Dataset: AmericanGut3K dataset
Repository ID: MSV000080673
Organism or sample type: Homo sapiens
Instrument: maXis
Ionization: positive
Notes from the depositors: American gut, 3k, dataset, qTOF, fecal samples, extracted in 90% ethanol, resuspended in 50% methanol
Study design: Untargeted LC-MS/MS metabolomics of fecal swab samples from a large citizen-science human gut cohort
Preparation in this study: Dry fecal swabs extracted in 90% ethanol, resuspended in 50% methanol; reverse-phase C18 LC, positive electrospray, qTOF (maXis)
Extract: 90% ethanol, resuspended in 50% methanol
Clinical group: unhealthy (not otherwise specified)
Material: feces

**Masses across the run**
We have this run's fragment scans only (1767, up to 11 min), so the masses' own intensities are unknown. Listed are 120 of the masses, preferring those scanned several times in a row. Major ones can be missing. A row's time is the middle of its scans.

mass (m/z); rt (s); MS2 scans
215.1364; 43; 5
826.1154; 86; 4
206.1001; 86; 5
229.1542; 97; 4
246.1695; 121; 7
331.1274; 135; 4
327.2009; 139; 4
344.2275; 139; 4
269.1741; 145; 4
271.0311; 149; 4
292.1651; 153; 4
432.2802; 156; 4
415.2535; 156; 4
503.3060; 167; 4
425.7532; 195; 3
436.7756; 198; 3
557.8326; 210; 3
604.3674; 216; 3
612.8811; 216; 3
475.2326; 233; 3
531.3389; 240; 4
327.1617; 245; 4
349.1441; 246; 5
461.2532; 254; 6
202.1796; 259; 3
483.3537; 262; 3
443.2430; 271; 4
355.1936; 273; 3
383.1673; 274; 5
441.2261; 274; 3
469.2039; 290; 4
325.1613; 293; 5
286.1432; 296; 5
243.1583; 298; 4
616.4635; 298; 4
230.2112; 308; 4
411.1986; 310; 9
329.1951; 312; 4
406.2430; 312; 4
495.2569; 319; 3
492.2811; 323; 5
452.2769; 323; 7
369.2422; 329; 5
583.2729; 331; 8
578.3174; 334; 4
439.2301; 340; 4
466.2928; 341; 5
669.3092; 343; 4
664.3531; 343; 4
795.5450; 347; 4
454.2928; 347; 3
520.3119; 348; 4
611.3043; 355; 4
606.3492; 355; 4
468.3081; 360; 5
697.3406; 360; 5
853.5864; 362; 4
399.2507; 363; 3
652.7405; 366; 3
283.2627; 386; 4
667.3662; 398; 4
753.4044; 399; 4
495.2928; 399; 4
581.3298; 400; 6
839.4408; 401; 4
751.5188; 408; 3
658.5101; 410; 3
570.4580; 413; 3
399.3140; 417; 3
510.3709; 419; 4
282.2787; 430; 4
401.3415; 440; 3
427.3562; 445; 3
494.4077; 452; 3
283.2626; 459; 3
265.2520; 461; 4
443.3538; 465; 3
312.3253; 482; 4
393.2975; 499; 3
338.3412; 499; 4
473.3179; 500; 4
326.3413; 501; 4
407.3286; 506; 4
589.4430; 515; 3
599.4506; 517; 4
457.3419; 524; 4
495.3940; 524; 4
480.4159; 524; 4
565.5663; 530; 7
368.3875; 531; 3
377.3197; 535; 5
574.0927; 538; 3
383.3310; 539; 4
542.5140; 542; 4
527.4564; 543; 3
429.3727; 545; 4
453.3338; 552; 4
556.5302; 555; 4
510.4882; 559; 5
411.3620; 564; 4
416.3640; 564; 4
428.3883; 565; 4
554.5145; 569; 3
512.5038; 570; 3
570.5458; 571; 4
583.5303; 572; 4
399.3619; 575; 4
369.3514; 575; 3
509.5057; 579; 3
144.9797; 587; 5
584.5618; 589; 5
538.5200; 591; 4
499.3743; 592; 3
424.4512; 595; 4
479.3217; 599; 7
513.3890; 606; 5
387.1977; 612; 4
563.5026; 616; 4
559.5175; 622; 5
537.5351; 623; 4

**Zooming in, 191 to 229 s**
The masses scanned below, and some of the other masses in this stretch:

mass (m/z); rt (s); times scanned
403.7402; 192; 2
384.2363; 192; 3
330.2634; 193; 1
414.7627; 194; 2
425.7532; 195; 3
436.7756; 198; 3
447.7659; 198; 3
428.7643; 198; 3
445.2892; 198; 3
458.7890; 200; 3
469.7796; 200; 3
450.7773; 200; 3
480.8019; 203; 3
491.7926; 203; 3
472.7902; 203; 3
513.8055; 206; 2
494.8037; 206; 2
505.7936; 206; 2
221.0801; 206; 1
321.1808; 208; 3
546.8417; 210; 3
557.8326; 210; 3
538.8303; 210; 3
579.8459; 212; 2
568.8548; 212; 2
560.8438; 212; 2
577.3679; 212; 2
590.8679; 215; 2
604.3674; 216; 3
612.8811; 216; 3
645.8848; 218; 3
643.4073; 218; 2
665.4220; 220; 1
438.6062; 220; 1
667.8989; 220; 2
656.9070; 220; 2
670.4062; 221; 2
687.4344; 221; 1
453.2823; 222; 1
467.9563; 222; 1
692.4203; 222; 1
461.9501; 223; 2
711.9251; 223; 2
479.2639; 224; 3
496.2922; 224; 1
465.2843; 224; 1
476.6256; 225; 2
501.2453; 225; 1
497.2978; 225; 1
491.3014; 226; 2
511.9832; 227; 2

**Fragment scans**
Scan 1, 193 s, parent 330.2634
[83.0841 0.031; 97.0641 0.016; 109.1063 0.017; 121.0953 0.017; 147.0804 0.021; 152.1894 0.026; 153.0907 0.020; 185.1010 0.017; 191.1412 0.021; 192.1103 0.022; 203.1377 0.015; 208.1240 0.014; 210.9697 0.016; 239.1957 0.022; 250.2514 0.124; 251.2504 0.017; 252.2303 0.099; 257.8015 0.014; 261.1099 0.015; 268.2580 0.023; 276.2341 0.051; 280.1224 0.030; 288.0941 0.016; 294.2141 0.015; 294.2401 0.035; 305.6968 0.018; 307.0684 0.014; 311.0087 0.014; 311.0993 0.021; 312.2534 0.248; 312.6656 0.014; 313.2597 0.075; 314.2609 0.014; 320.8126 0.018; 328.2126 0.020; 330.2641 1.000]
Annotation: Ion formula C18H36NO4+; adduct and structure open.
Peaks: 330.2641: C18H36NO4+ (precursor) | 312.2534: C18H34NO3+ | 294.2401: C18H32NO2+ | 252.2303: C16H30NO+ | 250.2514: C17H32N+ | 153.0907: C9H13O2+ | 147.0804: C10H11O+ | 97.0641: C6H9O+ | 83.0841: C6H11+

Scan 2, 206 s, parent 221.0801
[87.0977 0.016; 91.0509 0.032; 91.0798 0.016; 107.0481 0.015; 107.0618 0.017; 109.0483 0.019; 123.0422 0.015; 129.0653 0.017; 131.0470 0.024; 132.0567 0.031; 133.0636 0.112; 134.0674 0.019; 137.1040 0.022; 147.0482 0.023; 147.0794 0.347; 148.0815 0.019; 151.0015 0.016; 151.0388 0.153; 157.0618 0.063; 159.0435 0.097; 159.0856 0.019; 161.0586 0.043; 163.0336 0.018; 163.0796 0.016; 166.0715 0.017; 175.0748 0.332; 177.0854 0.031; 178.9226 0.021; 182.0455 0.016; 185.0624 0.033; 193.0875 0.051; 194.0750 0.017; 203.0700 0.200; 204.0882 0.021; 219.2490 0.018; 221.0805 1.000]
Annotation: Ion formula C12H13O4+; adduct and structure open.
Peaks: 221.0805: C12H13O4+ (precursor) | 203.0700: C12H11O3+ | 175.0748: C11H11O2+ | 161.0586: C10H9O2+ | 159.0435: C10H7O2+ | 151.0388: C8H7O3+ | 147.0794: C10H11O+ | 133.0636: C9H9O+ | 107.0481: C7H7O+

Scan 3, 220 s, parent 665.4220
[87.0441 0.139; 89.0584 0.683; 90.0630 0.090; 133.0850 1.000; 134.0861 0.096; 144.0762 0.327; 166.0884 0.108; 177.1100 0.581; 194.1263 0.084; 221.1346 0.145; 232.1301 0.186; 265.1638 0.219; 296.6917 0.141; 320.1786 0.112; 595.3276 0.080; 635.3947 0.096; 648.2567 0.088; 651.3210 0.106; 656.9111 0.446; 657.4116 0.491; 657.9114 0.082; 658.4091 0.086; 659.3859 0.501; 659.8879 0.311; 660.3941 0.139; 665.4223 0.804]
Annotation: Ion formula probably C32H66KO11+. This scan alone may not settle the call.
Peaks: 665.4223: C32H66KO11+ (precursor) | 265.1638: C12H25O6+ | 177.1100: C8H17O4+ | 133.0850: C6H13O3+ | 89.0584: C4H9O2+ | 87.0441: C4H7O2+
Possible structures for C32H66O11 [M+K]+ (probability): CCCCCCCCCCCCOCCOCCOCCOCCOCCOCCOCCOCCOCCOCCO 0.24 | none of these 0.76

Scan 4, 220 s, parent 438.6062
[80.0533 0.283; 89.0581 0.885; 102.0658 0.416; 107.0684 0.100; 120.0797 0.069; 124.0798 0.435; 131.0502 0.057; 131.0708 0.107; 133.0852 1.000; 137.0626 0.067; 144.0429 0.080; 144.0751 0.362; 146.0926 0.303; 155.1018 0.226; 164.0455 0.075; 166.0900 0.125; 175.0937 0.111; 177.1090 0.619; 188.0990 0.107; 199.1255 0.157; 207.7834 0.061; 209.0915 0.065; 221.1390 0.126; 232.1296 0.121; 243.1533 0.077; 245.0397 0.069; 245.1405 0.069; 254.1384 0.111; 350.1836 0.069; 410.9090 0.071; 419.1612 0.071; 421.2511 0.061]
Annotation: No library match. No formula scored well. Low-mass fragments fit 144.0751 C5H10N3O2+, 120.0797 C8H10N+, 89.0581 C4H9O2+. Commonly read as 89.0581 (polyethylene glycol unit), though other structures fit.

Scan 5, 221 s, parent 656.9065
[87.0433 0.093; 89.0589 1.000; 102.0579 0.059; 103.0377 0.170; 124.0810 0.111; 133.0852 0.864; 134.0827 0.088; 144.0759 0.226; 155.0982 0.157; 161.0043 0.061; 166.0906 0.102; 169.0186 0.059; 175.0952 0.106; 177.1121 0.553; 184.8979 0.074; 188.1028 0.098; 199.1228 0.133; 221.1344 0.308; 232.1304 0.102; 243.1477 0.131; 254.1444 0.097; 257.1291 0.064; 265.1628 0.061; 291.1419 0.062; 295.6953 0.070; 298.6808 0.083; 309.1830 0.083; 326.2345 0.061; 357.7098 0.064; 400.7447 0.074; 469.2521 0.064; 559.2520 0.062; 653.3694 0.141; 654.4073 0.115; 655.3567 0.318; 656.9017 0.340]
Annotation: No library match. No formula scored well. Low-mass fragments fit 103.0377 C4H7O3+, 89.0589 C4H9O2+, 87.0433 C4H7O2+. Commonly read as 89.0589 (polyethylene glycol unit), though other structures fit.

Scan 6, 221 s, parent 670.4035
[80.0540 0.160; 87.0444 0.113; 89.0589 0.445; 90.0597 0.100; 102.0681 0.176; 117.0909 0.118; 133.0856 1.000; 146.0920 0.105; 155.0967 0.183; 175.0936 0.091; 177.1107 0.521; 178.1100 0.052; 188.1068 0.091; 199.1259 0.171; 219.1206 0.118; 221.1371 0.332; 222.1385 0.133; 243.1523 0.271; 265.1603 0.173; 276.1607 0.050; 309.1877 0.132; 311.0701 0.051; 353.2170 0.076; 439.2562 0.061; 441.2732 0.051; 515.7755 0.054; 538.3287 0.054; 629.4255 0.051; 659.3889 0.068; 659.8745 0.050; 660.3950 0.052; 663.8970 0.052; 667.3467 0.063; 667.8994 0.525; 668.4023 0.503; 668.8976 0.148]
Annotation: Ion formula probably C31H60NO14+. This scan alone may not settle the call.
Peaks: 353.2170: C16H33O8+ | 309.1877: C14H29O7+ | 221.1371: C10H21O5+ | 219.1206: C10H19O5+ | 188.1068: C12H14NO+ | 177.1107: C8H17O4+ | 133.0856: C6H13O3+ | 117.0909: C6H13O2+ | 89.0589: C4H9O2+ | 87.0444: C4H7O2+

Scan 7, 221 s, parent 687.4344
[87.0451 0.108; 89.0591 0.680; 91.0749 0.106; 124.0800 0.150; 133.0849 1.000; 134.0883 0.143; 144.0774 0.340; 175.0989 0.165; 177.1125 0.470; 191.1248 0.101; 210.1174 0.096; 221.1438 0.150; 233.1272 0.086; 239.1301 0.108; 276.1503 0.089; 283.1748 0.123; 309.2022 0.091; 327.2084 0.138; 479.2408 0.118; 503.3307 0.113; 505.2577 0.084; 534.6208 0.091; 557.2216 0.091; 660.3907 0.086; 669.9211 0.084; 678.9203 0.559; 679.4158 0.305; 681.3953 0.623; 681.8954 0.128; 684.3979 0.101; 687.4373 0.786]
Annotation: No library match. No formula scored well. Low-mass fragments fit 91.0749 C4H11O2+, 89.0591 C4H9O2+. Commonly read as 89.0591 (polyethylene glycol unit), though other structures fit.

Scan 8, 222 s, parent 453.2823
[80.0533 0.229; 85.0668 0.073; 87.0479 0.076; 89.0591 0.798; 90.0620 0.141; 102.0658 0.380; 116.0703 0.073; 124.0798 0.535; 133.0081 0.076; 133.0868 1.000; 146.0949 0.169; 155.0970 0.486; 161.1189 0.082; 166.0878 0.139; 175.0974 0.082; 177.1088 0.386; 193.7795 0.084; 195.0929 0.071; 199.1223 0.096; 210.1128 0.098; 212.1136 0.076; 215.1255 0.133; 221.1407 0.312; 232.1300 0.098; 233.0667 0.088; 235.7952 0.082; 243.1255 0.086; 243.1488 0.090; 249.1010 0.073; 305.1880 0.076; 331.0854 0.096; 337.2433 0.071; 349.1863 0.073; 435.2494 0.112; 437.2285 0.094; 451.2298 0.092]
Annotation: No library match. No formula scored well. Low-mass fragments fit 116.0703 C5H10NO2+, 89.0591 C4H9O2+. Commonly read as 89.0591 (polyethylene glycol unit), though other structures fit.

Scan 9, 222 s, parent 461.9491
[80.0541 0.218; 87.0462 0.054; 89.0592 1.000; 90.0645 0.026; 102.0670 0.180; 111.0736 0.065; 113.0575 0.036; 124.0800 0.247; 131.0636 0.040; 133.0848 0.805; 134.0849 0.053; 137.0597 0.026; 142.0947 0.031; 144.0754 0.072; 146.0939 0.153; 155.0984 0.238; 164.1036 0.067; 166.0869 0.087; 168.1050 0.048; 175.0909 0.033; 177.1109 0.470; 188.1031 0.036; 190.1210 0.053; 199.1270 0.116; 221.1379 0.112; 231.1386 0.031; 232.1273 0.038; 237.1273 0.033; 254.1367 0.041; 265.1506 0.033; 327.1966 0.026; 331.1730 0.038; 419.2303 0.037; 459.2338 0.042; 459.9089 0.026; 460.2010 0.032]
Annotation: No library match. No formula scored well. Low-mass fragments fit 144.0754 C5H10N3O2+, 89.0592 C4H9O2+. Commonly read as 89.0592 (polyethylene glycol unit), though other structures fit.

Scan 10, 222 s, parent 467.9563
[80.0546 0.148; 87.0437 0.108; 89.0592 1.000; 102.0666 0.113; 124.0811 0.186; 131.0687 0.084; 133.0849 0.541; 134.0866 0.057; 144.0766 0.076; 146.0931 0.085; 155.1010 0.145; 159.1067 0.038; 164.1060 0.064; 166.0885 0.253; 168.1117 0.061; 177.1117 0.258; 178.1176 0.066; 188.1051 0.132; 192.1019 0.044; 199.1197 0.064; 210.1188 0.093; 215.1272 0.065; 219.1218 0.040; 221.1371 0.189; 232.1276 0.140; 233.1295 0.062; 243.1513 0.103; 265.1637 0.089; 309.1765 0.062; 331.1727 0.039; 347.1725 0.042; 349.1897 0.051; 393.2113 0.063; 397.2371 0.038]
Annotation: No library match. No formula scored well. Low-mass fragments fit 89.0592 C4H9O2+, 87.0437 C4H7O2+. Commonly read as 89.0592 (polyethylene glycol unit), though other structures fit.

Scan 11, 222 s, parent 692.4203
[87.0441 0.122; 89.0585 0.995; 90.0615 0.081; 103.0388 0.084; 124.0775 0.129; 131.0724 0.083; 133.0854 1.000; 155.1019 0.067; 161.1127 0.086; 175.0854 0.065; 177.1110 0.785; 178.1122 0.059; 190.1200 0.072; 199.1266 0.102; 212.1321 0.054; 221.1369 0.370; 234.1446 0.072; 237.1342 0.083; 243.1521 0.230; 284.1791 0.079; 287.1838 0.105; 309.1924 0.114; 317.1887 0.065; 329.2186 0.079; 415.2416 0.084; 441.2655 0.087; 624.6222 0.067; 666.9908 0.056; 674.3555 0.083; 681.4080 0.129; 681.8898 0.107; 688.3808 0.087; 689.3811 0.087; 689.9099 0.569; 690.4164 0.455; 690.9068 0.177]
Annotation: Ion formula probably C34H62NO13+. This scan alone may not settle the call.
Peaks: 441.2655: C20H41O10+ | 317.1887: C23H25O+ | 309.1924: C17H27NO4+• | 287.1838: C15H27O5+ | 221.1369: C10H21O5+ | 177.1110: C8H17O4+ | 133.0854: C6H13O3+ | 103.0388: C4H7O3+ | 89.0585: C4H9O2+ | 87.0441: C4H7O2+

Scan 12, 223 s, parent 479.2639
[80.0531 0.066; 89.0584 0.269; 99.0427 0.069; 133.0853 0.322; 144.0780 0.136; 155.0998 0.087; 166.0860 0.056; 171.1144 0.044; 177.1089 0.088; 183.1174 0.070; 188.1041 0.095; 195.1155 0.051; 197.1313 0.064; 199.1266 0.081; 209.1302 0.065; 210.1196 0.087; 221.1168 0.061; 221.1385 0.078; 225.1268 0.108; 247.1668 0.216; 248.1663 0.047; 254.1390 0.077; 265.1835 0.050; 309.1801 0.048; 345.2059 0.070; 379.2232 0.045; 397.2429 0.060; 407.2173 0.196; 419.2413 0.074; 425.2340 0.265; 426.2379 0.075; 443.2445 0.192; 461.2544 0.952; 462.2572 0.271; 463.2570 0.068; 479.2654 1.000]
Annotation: C26H39O8+; most likely C26H38O8 as [M+H]+. No structure assigned.
Peaks: 479.2654: C26H39O8+ (precursor) | 461.2544: C26H37O7+ | 419.2413: C24H35O6+ | 407.2173: C26H31O4+ | 379.2232: C25H31O3+ | 345.2059: C21H29O4+ | 247.1668: C16H23O2+ | 225.1268: C16H17O+ | 221.1385: C10H21O5+ | 221.1168: C13H17O3+ | 209.1302: C16H17+ | 197.1313: C15H17+ | 195.1155: C15H15+ | 133.0853: C6H13O3+ | 99.0427: C5H7O2+ | 89.0584: C4H9O2+

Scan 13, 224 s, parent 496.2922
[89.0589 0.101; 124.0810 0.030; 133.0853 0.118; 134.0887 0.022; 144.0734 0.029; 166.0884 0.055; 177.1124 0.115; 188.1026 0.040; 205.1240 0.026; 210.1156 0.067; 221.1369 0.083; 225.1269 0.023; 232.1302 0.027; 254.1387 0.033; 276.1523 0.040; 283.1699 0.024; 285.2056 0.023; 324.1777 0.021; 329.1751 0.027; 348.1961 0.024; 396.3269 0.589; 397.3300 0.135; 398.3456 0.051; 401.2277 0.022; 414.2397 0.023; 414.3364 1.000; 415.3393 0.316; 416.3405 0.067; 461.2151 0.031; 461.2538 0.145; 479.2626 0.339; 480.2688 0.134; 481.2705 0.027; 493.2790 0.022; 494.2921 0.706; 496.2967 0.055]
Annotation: Comes out with scan 12, and together they fit one molecule, C26H38O8, as [M+H]+ there and [M+NH4]+ here. From this scan alone: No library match. No formula scored well. Neutral losses: NH3 to 479.2626, H2O + NH3 to 461.2538. Low-mass fragments fit 89.0589 C4H9O2+.

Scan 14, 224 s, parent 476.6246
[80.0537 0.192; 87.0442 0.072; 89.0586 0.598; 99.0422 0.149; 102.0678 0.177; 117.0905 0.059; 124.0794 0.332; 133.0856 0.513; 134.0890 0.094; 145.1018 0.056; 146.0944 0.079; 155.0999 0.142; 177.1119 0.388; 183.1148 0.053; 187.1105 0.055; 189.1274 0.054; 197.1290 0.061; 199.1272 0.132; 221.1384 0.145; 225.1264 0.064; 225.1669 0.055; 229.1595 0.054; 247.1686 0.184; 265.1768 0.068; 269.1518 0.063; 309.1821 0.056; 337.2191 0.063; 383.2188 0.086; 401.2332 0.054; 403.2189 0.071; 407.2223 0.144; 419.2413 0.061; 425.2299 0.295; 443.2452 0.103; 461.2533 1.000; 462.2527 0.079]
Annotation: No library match. No formula scored well. Low-mass fragments fit 89.0586 C4H9O2+, 87.0442 C4H7O2+. Commonly read as 89.0586 (polyethylene glycol unit), though other structures fit.

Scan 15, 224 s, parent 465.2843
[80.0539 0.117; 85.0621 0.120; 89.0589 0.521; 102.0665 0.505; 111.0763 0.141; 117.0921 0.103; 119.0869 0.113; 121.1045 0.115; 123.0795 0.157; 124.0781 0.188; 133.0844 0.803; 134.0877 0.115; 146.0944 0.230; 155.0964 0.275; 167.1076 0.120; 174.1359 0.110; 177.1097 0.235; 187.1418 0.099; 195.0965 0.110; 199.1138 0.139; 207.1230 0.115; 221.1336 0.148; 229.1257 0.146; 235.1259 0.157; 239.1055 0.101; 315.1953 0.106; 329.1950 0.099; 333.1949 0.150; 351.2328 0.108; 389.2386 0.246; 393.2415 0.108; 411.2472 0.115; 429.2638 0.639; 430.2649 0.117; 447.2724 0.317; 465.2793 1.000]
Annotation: Ion formula probably C26H41O7+.

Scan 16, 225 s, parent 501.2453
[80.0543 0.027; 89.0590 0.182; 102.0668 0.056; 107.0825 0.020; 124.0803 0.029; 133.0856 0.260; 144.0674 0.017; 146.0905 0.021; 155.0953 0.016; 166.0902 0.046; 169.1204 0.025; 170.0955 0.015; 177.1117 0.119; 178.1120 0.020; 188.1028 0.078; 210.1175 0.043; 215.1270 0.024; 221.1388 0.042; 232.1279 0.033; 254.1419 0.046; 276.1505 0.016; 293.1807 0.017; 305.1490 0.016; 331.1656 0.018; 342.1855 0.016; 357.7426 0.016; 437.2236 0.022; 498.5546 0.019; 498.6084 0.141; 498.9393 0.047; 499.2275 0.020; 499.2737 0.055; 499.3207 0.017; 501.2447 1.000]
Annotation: Comes out with scan 12, and together they fit one molecule, C26H38O8, as [M+H]+ there and [M+Na]+ here. The ion is then C26H38NaO8+.
Peaks: 501.2447: C26H38NaO8+ (precursor) | 331.1656: C23H23O2+ | 305.1490: C19H22NaO2+ | 221.1388: C10H21O5+ | 215.1270: C11H19O4+ | 177.1117: C8H17O4+ | 169.1204: C10H17O2+ | 133.0856: C6H13O3+ | 89.0590: C4H9O2+

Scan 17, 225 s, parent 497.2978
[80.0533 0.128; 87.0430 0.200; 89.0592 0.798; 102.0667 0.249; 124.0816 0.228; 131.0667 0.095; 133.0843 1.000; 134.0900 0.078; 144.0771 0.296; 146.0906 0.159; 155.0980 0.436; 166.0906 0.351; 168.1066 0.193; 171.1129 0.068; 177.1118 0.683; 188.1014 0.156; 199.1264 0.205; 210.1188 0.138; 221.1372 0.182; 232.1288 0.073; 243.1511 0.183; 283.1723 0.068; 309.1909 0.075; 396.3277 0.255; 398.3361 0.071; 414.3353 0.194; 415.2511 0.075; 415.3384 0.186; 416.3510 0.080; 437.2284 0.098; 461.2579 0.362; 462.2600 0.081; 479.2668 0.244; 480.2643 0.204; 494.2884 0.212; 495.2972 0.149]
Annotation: Ion formula probably C23H45O11+. This scan alone may not settle the call. Some main peaks are unassigned, so the spectrum may be mixed.

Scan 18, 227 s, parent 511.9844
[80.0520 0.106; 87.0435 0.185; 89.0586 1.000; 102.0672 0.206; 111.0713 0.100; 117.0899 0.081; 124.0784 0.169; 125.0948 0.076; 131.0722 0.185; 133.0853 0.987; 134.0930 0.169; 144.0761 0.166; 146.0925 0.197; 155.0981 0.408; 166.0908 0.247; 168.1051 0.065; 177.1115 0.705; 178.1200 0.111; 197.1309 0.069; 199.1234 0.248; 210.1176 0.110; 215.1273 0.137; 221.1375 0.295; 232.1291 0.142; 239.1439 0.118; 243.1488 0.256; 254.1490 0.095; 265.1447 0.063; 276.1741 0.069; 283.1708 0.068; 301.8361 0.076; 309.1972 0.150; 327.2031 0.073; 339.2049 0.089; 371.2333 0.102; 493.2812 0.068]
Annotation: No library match. No formula scored well. Low-mass fragments fit 89.0586 C4H9O2+, 87.0435 C4H7O2+. Commonly read as 89.0586 (polyethylene glycol unit), though other structures fit.

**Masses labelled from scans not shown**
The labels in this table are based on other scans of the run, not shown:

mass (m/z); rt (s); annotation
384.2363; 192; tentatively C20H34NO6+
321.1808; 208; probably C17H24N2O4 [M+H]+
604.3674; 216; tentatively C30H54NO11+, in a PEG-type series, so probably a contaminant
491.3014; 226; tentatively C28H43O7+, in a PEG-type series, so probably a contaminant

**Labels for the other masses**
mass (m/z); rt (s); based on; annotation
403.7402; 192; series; probably an ethoxylated polymer, one of a series with steps of C2H4O
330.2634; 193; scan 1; C18H36NO4+
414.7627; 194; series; probably an ethoxylated polymer, one of a series with steps of C2H4O
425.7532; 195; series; probably an ethoxylated polymer, one of a series with steps of C2H4O
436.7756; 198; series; probably an ethoxylated polymer, one of a series with steps of C2H4O
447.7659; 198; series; probably an ethoxylated polymer, one of a series with steps of C2H4O
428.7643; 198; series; probably an ethoxylated polymer, one of a series with steps of C2H4O
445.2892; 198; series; probably an ethoxylated polymer, one of a series with steps of C2H4O
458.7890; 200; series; probably an ethoxylated polymer, one of a series with steps of C2H4O
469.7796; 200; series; probably an ethoxylated polymer, one of a series with steps of C2H4O
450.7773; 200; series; probably an ethoxylated polymer, one of a series with steps of C2H4O
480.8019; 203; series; probably an ethoxylated polymer, one of a series with steps of C2H4O
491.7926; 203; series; probably an ethoxylated polymer, one of a series with steps of C2H4O
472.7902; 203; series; probably an ethoxylated polymer, one of a series with steps of C2H4O
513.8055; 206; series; probably an ethoxylated polymer, one of a series with steps of C2H4O
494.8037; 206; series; probably an ethoxylated polymer, one of a series with steps of C2H4O
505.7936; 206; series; probably an ethoxylated polymer, one of a series with steps of C2H4O
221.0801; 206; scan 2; C12H13O4+
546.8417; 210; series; probably an ethoxylated polymer, one of a series with steps of C2H4O
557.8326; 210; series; probably an ethoxylated polymer, one of a series with steps of C2H4O
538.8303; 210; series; probably an ethoxylated polymer, one of a series with steps of C2H4O
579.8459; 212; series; probably an ethoxylated polymer, one of a series with steps of C2H4O
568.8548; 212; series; probably an ethoxylated polymer, one of a series with steps of C2H4O
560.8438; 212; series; probably an ethoxylated polymer, one of a series with steps of C2H4O
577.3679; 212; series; probably an ethoxylated polymer, one of a series with steps of C2H4O
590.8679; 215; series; probably an ethoxylated polymer, one of a series with steps of C2H4O
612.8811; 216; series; probably an ethoxylated polymer, one of a series with steps of C2H4O
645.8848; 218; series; probably an ethoxylated polymer, one of a series with steps of C2H4O
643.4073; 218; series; probably an ethoxylated polymer, one of a series with steps of C2H4O
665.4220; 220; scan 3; tentatively C32H66KO11+
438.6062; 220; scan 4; not assigned
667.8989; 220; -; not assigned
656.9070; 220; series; probably an ethoxylated polymer, one of a series with steps of C2H4O
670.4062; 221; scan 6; tentatively C31H60NO14+, in a PEG-type series, so probably a contaminant
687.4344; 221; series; probably an ethoxylated polymer, one of a series with steps of C2H4O
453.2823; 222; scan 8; not assigned
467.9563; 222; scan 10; not assigned
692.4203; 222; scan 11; tentatively C34H62NO13+, in a PEG-type series, so probably a contaminant
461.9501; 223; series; probably an ethoxylated polymer, one of a series with steps of C2H4O
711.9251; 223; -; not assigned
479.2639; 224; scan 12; probably C26H38O8 [M+H]+
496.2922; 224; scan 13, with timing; probably [M+NH4]+ of the molecule that gives 479.2639 (C26H38O8)
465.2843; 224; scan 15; tentatively C26H41O7+
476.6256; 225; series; probably an ethoxylated polymer, one of a series with steps of C2H4O
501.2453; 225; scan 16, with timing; probably [M+Na]+ of the molecule that gives 479.2639 (C26H38O8)
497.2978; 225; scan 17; tentatively C23H45O11+ (the spectrum may be mixed)
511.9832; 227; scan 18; not assigned

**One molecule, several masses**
- At 224 s, 3 masses probably come from one molecule, C26H38O8: 479.2639 [M+H]+, 501.2453 [M+Na]+ and 496.2922 [M+NH4]+.